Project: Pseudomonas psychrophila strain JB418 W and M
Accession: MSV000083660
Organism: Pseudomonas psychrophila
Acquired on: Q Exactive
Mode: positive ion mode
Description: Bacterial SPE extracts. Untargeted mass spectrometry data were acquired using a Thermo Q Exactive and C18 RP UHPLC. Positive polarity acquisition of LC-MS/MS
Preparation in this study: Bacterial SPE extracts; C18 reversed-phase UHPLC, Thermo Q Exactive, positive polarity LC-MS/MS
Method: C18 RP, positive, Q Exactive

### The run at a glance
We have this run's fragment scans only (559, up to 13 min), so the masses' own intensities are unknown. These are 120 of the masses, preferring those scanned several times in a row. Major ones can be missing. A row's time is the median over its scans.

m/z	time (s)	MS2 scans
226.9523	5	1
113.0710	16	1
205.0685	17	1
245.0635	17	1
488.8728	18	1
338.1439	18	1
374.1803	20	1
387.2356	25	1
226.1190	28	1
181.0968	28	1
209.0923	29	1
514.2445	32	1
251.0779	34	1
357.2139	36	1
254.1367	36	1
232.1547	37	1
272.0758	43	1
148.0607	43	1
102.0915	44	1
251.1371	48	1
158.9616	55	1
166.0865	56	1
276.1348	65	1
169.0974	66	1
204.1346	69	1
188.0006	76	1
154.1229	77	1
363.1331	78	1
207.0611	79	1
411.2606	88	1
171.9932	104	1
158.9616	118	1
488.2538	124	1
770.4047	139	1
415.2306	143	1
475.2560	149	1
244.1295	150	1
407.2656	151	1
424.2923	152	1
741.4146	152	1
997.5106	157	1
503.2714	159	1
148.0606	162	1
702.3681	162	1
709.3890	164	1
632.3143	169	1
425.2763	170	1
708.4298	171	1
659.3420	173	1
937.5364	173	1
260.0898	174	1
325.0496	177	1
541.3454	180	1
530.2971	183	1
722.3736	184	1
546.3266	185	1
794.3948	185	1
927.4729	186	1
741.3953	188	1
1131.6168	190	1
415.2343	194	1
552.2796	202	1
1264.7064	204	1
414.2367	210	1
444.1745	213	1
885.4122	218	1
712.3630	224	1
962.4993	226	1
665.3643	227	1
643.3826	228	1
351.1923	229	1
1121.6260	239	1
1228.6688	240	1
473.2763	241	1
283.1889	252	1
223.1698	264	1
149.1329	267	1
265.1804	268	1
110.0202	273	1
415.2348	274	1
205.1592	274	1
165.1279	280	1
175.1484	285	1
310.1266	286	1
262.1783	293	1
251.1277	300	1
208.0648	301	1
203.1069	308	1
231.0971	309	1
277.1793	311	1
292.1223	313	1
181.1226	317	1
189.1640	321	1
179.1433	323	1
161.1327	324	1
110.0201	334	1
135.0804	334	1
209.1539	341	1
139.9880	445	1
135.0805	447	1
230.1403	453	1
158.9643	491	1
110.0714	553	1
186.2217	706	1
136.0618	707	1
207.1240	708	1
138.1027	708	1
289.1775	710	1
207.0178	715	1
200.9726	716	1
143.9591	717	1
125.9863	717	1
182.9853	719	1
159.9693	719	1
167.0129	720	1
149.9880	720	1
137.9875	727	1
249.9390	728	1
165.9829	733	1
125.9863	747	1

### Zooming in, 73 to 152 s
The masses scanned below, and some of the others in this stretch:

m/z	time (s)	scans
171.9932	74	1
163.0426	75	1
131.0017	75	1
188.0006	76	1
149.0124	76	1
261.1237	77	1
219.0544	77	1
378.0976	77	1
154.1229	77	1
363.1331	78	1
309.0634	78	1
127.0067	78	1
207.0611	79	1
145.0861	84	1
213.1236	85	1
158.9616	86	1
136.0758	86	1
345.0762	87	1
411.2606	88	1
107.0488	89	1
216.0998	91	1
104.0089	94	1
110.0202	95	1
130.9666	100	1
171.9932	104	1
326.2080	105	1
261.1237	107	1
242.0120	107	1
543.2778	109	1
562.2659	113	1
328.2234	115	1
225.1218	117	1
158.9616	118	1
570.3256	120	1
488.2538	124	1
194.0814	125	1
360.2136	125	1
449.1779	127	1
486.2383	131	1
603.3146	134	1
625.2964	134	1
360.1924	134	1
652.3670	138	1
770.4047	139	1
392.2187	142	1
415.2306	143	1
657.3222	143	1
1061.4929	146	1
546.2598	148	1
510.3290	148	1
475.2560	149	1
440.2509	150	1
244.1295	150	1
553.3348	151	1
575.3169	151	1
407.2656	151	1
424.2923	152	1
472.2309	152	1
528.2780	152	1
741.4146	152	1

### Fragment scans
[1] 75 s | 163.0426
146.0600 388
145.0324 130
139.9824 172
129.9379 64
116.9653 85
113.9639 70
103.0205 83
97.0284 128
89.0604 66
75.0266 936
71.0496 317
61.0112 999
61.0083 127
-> C6H11O3S+; most likely C6H10O3S as [M+H]+. No structure assigned. (p = 0.76).
Annotated peaks:
61.0112 C2H5S+
71.0496 C4H7O+ (loss of C2H4O2S)
75.0266 C3H7S+ (loss of C3H4O3)
89.0604 C4H9O2+ (loss of C2H2OS)
97.0284 C5H5O2+
103.0205 C4H7OS+ (loss of C2H4O2)
145.0324 C6H9O2S+ (loss of H2O)
Candidates for C6H10O3S [M+H]+, with the chance of each:
13% CSC(=O)C(C)OC(C)=O
6% (2-methyl-1,3-oxathiolan-5-yl) acetate, CC(=O)OC1CSC(C)O1
5% 3-(acetylthio)isobutyric acid, CC(=O)SCC(C)C(=O)O
76% not listed

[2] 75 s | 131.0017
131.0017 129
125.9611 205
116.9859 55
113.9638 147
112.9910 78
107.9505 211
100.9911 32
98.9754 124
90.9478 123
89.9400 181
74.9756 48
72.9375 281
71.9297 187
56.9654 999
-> Likely inorganic or metal-containing ion. (p = 0.80)

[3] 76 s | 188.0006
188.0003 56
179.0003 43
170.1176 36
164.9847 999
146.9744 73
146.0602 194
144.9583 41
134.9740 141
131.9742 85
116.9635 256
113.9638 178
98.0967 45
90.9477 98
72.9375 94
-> Likely inorganic or metal-containing ion. (p = 0.80)

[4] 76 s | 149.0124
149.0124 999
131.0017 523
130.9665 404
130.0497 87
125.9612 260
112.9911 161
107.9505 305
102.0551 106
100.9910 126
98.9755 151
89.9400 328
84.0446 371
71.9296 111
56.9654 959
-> Neutral losses: H2O to 131.0017, 2 H2O to 112.9911, C3H9N to 89.9400. By mass alone: 84.0446 C4H6NO+. Often a marker: 84.0446 (glutamate or glutamine fragment); isomers are possible. No formula scored well. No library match.

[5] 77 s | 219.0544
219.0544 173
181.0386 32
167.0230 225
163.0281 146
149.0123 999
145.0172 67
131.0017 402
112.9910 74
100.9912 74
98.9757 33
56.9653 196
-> Probably not a sample metabolite as such: calcium adduct ion, CaC7H15O5+. (p = 0.93)

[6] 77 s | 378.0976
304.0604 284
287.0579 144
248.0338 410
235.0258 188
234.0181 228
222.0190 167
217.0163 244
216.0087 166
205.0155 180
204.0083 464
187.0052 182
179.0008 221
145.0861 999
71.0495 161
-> By mass alone: 145.0861 C7H13O3+, 71.0495 C4H7O+. No formula scored well. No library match.

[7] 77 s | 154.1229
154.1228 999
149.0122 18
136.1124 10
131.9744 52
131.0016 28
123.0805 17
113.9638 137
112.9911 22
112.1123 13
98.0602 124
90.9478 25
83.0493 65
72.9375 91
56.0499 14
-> C9H16NO+; most likely C9H15NO as [M+H]+. No structure assigned.

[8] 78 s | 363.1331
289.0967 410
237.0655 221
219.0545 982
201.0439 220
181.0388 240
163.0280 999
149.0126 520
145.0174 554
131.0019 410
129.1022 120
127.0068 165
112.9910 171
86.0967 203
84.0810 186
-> By mass alone: 129.1022 C6H13N2O+, 86.0967 C5H12N+, 84.0810 C5H10N+. Often a marker: 86.0967 (leucine or isoleucine immonium), 84.0810 (lysine or pipecolate immonium); isomers are possible. No formula scored well. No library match.

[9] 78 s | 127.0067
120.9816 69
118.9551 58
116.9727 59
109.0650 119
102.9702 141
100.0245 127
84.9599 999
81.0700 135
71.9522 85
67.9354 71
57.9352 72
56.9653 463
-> Likely inorganic or metal-containing ion. (p = 0.80)

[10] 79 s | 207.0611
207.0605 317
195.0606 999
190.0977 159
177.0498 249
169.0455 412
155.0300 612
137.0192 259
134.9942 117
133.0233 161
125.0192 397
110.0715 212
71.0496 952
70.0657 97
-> Neutral losses: CH2O to 177.0498. No formula scored well. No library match.

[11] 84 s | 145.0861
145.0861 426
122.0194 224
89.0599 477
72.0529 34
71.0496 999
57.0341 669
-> Composition C7H13O3+; not identified further. (p = 1.00).
Annotated peaks:
57.0341 C3H5O+ (loss of C4H8O2)
71.0496 C4H7O+ (loss of C3H6O2)
89.0599 C4H9O2+ (loss of C3H4O)
145.0861 precursor

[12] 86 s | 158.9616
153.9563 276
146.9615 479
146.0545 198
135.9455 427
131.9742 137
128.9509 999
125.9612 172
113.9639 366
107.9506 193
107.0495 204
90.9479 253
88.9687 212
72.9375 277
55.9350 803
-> Likely salt cluster ion. (p = 0.80)

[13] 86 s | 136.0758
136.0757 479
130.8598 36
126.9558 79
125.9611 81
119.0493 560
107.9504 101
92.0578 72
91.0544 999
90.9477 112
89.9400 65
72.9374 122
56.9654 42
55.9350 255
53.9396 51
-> Composition C8H10NO+; not identified further. (p = 1.00).
Annotated peaks:
91.0544 C7H7+ (loss of CH3NO)
119.0493 C8H7O+ (loss of NH3)
136.0757 precursor

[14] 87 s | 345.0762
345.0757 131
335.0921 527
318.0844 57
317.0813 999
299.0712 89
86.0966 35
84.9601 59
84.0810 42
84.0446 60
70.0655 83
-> Best ion formula, uncertain: C21H13O5+. (p = 0.72).
Annotated peaks:
299.0712 C20H11O3+ (loss of CH2O2)
317.0813 C20H13O4+ (loss of CO)
345.0757 precursor

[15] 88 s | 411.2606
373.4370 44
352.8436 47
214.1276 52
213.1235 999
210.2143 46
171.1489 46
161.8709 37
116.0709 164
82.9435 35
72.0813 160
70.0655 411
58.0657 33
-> Likely CC(C)C(N)C(=O)NC(C(=O)N1CCCC1C(=O)N1CCCC1C(=O)O)C(C)C or a close isomer (C20H34N4O5, [M+H]+). (p = 0.75).
Annotated peaks:
70.0655 C4H8N+
72.0813 C4H10N+
116.0709 C5H10NO2+
171.1489 C9H19N2O+
213.1235 C10H17N2O3+

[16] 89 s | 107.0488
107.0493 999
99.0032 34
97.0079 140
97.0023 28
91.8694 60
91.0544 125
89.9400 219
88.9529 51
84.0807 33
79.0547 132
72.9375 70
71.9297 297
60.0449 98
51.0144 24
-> Neutral losses: CO to 79.0547. By mass alone: 91.0544 C7H7+, 79.0547 C6H7+. Often a marker: 91.0544 (benzyl or tropylium); isomers are possible. No formula scored well. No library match.

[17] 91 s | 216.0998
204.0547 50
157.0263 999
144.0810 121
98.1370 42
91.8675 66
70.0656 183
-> Composition C11H15NNaO2+; not identified further. This scan alone may not settle the call. (p = 0.91).
Annotated peaks:
70.0656 C4H8N+
144.0810 C10H10N+
157.0263 C8H6NaO2+ (loss of C3H9N)

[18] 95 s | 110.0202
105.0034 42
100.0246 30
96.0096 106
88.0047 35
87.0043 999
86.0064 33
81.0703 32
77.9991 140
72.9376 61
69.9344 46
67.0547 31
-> Likely inorganic or metal-containing ion. This scan alone may not settle the call. (p = 0.90)

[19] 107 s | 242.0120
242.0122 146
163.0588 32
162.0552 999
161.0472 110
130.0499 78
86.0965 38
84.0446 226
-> C9H8NO5S+; most likely C9H7NO5S as [M+H]+. No structure assigned. (p = 0.98).
Annotated peaks:
161.0472 C9H7NO2+•
162.0552 C9H8NO2+ (loss of SO3)
242.0122 precursor
Candidates for C9H7NO5S [M+H]+, with the chance of each:
18% (8-hydroxyquinolin-5-yl) hydrogen sulfate, O=S(=O)(O)Oc1ccc(O)c2ncccc12
82% not listed

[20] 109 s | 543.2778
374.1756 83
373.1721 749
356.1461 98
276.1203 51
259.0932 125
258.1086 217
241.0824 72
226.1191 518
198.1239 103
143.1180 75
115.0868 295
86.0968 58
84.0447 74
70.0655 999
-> C23H39N6O9+; most likely C23H38N6O9 as [M+H]+. No structure assigned. (p = 0.99).
Annotated peaks:
70.0655 C4H8N+
84.0447 C4H6NO+
86.0968 C5H12N+
115.0868 C5H11N2O+
143.1180 C7H15N2O+
198.1239 C9H16N3O2+
226.1191 C10H16N3O3+
241.0824 C10H13N2O5+
258.1086 C10H16N3O5+
356.1461 C15H22N3O7+
373.1721 C15H25N4O7+
Candidates for C23H38N6O9 [M+H]+, with the chance of each:
10% CCC(C)C(NC(=O)CN)C(=O)N1CCCC1C(=O)NC(CCC(N)=O)C(=O)NC(CCC(=O)O)C(=O)O (in silico)
7% CC(C)CC(NC(=O)CN)C(=O)N1CCCC1C(=O)NC(CCC(N)=O)C(=O)NC(CCC(=O)O)C(=O)O (in silico)
83% not listed

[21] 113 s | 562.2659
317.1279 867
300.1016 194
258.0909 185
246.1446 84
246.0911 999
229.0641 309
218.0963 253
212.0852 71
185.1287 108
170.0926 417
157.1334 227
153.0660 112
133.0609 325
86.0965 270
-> C22H40N7O8S+; most likely C22H39N7O8S as [M+H]+. No structure assigned. (p = 0.99).
Annotated peaks:
86.0965 C5H12N+
133.0609 C4H9N2O3+
153.0660 C7H9N2O2+
157.1334 C8H17N2O+
170.0926 C7H12N3O2+
185.1287 C9H17N2O2+
212.0852 C9H14N3OS+
229.0641 C9H13N2O3S+
246.1446 C10H20N3O4+
317.1279 C12H21N4O4S+
Candidates for C22H39N7O8S [M+H]+, with the chance of each:
13% CSCCC(NC(=O)C(N)CC(N)=O)C(=O)NC(C)C(=O)NC(CC(C)C)C(=O)NC(CC(N)=O)C(=O)O (in silico)
87% not listed

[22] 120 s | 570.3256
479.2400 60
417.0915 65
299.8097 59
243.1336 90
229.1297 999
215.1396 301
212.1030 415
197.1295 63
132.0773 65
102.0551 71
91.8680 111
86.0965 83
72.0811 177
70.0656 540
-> C25H44N7O8+; most likely C25H43N7O8 as [M+H]+. No structure assigned. (p = 0.98).
Annotated peaks:
70.0656 C4H8N+
72.0811 C4H10N+
86.0965 C5H12N+
102.0551 C4H8NO2+
132.0773 C4H10N3O2+
197.1295 C10H17N2O2+
212.1030 C9H14N3O3+
215.1396 C10H19N2O3+
229.1297 C9H17N4O3+
243.1336 C11H19N2O4+

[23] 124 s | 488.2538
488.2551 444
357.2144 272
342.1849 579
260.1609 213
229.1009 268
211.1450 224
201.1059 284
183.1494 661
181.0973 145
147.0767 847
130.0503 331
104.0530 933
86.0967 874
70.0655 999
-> C21H38N5O6S+; most likely C21H37N5O6S as [M+H]+. No structure assigned. (p = 0.99).
Annotated peaks:
70.0655 C4H8N+
86.0967 C5H12N+
104.0530 C4H10NS+
130.0503 C5H8NO3+
147.0767 C5H11N2O3+
181.0973 C9H13N2O2+
183.1494 C10H19N2O+
201.1059 C9H17N2OS+
211.1450 C11H19N2O2+
260.1609 C11H22N3O4+
342.1849 C16H28N3O3S+
357.2144 C16H29N4O5+
488.2551 precursor
Candidates for C21H37N5O6S [M+H]+, with the chance of each:
9% CCC(C)C(NC(=O)C1CCCN1C(=O)C(N)CCSC)C(=O)NC(CCC(N)=O)C(=O)O (in silico)
3% CSCCC(N)C(=O)N1CCCC1C(=O)NC(CC(C)C)C(=O)NC(CCC(N)=O)C(=O)O (in silico)
88% not listed

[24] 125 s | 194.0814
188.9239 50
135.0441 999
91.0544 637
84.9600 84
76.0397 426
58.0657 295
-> Phenylacetylglycine, O=C(O)CNC(=O)Cc1ccccc1; C10H11NO3, [M+H]+. No standard was run. (p = 0.90). Likely class: Carboxylic acids and derivatives.
Annotated peaks:
58.0657 C3H8N+
76.0397 C2H6NO2+
91.0544 C7H7+ benzyl/tropylium
135.0441 C8H7O2+ (loss of C2H5NO)
Candidates for C10H11NO3 [M+H]+, with the chance of each:
90% Phenylacetylglycine, O=C(O)CNC(=O)Cc1ccccc1
10% not listed

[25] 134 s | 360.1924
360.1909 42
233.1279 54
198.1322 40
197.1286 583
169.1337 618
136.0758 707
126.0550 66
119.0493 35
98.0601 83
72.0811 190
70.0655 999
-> C19H26N3O4+; most likely C19H25N3O4 as [M+H]+. No structure assigned. (p = 0.98).
Annotated peaks:
70.0655 C4H8N+
72.0811 C4H10N+
98.0601 C5H8NO+
126.0550 C6H8NO2+
136.0758 C8H10NO+
169.1337 C9H17N2O+
197.1286 C10H17N2O2+
233.1279 C13H17N2O2+
360.1909 precursor
Candidates for C19H25N3O4 [M+H]+, with the chance of each:
16% CC(C)C1NC(=O)C2CCCN2C(=O)C(Cc2ccc(O)cc2)NC1=O (in silico)
84% not listed

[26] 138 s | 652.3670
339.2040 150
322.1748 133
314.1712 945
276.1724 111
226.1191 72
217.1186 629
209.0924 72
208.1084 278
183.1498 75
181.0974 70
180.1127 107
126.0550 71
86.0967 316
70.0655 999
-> C30H50N7O9+; most likely C30H49N7O9 as [M+H]+. No structure assigned. (p = 0.91).
Annotated peaks:
70.0655 C4H8N+
86.0967 C5H12N+
126.0550 C6H8NO2+
180.1127 C9H14N3O+
181.0974 C9H13N2O2+
183.1498 C10H19N2O+
208.1084 C10H14N3O2+
209.0924 C10H13N2O3+
217.1186 C9H17N2O4+
226.1191 C10H16N3O3+
276.1724 C17H24O3+•
314.1712 C14H24N3O5+

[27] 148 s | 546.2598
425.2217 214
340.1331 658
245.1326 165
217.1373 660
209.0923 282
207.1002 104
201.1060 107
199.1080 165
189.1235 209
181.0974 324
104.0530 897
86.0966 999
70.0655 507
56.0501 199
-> C23H40N5O8S+; most likely C23H39N5O8S as [M+H]+. No structure assigned. (p = 0.98). Likely class: Polypeptides.
Annotated peaks:
56.0501 C3H6N+
70.0655 C4H8N+
86.0966 C5H12N+
104.0530 C4H10NS+
181.0974 C9H13N2O2+
189.1235 C8H17N2O3+
199.1080 C9H15N2O3+
201.1060 C9H17N2OS+
207.1002 C10H13N3O2+•
209.0923 C10H13N2O3+
217.1373 C10H21N2OS+
340.1331 C15H22N3O4S+
Candidates for C23H39N5O8S [M+H]+, with the chance of each:
12% CSCCC(NC(=O)C1CCCN1C(=O)C(N)CCC(=O)O)C(=O)NC(CC(C)C)C(=O)NCC(=O)O (in silico)
4% CCC(C)C(NC(=O)C(CCSC)NC(=O)C1CCCN1C(=O)C(N)CCC(=O)O)C(=O)NCC(=O)O (in silico)
84% not listed

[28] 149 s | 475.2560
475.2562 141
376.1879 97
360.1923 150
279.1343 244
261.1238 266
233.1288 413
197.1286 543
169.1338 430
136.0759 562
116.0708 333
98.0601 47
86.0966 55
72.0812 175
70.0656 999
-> C24H35N4O6+; most likely C24H34N4O6 as [M+H]+. No structure assigned. (p = 1.00).
Annotated peaks:
70.0656 C4H8N+
72.0812 C4H10N+
86.0966 C5H12N+
98.0601 C5H8NO+
116.0708 C5H10NO2+
136.0759 C8H10NO+
169.1338 C9H17N2O+
197.1286 C10H17N2O2+
233.1288 C13H17N2O2+
261.1238 C14H17N2O3+
279.1343 C14H19N2O4+
360.1923 C19H26N3O4+
376.1879 C19H26N3O5+ (loss of C5H9NO)
475.2562 precursor
Candidates for C24H34N4O6 [M+H]+, with the chance of each:
22% CC(C)C(N)C(=O)N1CCCC1C(=O)NC(Cc1ccc(O)cc1)C(=O)N1CCCC1C(=O)O (in silico)
78% not listed

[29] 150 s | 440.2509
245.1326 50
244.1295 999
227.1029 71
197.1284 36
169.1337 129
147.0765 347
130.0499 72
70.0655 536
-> C20H34N5O6+; most likely C20H33N5O6 as [M+H]+. No structure assigned. (p = 1.00).
Annotated peaks:
70.0655 C4H8N+
130.0499 C5H8NO3+
147.0765 C5H11N2O3+
169.1337 C9H17N2O+
227.1029 C10H15N2O4+
244.1295 C10H18N3O4+
Candidates for C20H33N5O6 [M+H]+, with the chance of each:
22% CC(C)C(NC(=O)C1CCCN1)C(=O)N1CCCC1C(=O)NC(CCC(N)=O)C(=O)O (in silico)
78% not listed

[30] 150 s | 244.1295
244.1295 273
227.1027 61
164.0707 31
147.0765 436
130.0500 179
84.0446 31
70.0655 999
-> Composition C10H18N3O4+; not identified further. (p = 1.00).
Annotated peaks:
70.0655 C4H8N+
130.0500 C5H8NO3+
147.0765 C5H11N2O3+ (loss of C5H7NO)
227.1027 C10H15N2O4+ (loss of NH3)
244.1295 precursor

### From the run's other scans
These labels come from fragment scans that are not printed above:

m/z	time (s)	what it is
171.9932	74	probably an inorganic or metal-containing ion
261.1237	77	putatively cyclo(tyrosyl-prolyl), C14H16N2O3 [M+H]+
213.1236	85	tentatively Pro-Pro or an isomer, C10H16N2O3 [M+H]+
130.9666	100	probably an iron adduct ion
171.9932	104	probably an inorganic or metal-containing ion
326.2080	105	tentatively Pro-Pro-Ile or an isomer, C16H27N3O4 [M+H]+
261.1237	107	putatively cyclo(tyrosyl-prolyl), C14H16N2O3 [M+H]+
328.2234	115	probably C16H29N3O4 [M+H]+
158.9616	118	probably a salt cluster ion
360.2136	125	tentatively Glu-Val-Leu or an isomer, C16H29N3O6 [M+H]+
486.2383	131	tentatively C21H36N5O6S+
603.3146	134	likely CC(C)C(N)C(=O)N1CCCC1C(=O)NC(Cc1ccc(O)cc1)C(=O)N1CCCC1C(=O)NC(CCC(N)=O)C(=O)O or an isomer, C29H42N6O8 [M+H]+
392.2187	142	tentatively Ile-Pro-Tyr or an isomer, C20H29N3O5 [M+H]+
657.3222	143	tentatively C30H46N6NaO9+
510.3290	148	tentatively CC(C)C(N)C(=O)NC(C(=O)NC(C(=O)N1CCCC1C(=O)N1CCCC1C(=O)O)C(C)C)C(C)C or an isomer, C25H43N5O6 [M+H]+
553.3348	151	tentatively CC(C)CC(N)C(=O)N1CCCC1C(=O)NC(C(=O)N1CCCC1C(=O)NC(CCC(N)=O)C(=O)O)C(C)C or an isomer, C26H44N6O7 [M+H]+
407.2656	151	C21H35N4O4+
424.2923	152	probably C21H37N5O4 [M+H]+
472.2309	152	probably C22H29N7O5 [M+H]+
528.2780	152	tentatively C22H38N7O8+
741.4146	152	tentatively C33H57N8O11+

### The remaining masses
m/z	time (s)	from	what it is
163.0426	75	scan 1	probably C6H10O3S [M+H]+
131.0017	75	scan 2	probably an inorganic or metal-containing ion
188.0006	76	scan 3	probably an inorganic or metal-containing ion
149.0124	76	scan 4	no label
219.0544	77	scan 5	probably a calcium adduct ion
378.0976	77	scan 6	no label
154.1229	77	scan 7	probably C9H15NO [M+H]+
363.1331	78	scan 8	no label
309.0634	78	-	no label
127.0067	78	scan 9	probably an inorganic or metal-containing ion
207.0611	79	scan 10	no label
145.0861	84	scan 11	C7H13O3+
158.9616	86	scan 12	probably a salt cluster ion
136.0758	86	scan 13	C8H10NO+
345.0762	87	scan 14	tentatively C21H13O5+
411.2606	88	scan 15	likely CC(C)C(N)C(=O)NC(C(=O)N1CCCC1C(=O)N1CCCC1C(=O)O)C(C)C or an isomer, C20H34N4O5 [M+H]+
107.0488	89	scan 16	no label
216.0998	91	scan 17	probably C11H15NNaO2+
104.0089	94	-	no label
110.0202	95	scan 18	probably an inorganic or metal-containing ion
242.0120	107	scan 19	probably C9H7NO5S [M+H]+
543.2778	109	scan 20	probably C23H38N6O9 [M+H]+
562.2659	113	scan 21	probably C22H39N7O8S [M+H]+
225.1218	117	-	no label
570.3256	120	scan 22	probably C25H43N7O8 [M+H]+
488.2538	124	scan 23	probably C21H37N5O6S [M+H]+
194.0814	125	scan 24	Phenylacetylglycine, C10H11NO3 [M+H]+
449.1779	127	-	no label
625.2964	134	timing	probably [M+Na]+ of the molecule that gives 603.3146 (C29H42N6O8)
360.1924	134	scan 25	probably C19H25N3O4 [M+H]+
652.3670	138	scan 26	probably C30H49N7O9 [M+H]+
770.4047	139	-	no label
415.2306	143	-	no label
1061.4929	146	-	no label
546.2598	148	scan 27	probably C23H39N5O8S [M+H]+
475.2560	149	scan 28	probably C24H34N4O6 [M+H]+
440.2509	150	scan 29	probably C20H33N5O6 [M+H]+
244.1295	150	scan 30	C10H18N3O4+
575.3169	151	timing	probably [M+Na]+ of the molecule that gives 553.3348 (C26H44N6O7)

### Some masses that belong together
- At 134 s, 2 masses probably come from one molecule, likely CC(C)C(N)C(=O)N1CCCC1C(=O)NC(Cc1ccc(O)cc1)C(=O)N1CCCC1C(=O)NC(CCC(N)=O)C(=O)O or an isomer (C29H42N6O8): 603.3146 [M+H]+ and 625.2964 [M+Na]+.
- At 151 s, 2 masses probably come from one molecule, tentatively CC(C)CC(N)C(=O)N1CCCC1C(=O)NC(C(=O)N1CCCC1C(=O)NC(CCC(N)=O)C(=O)O)C(C)C or an isomer (C26H44N6O7): 553.3348 [M+H]+ and 575.3169 [M+Na]+.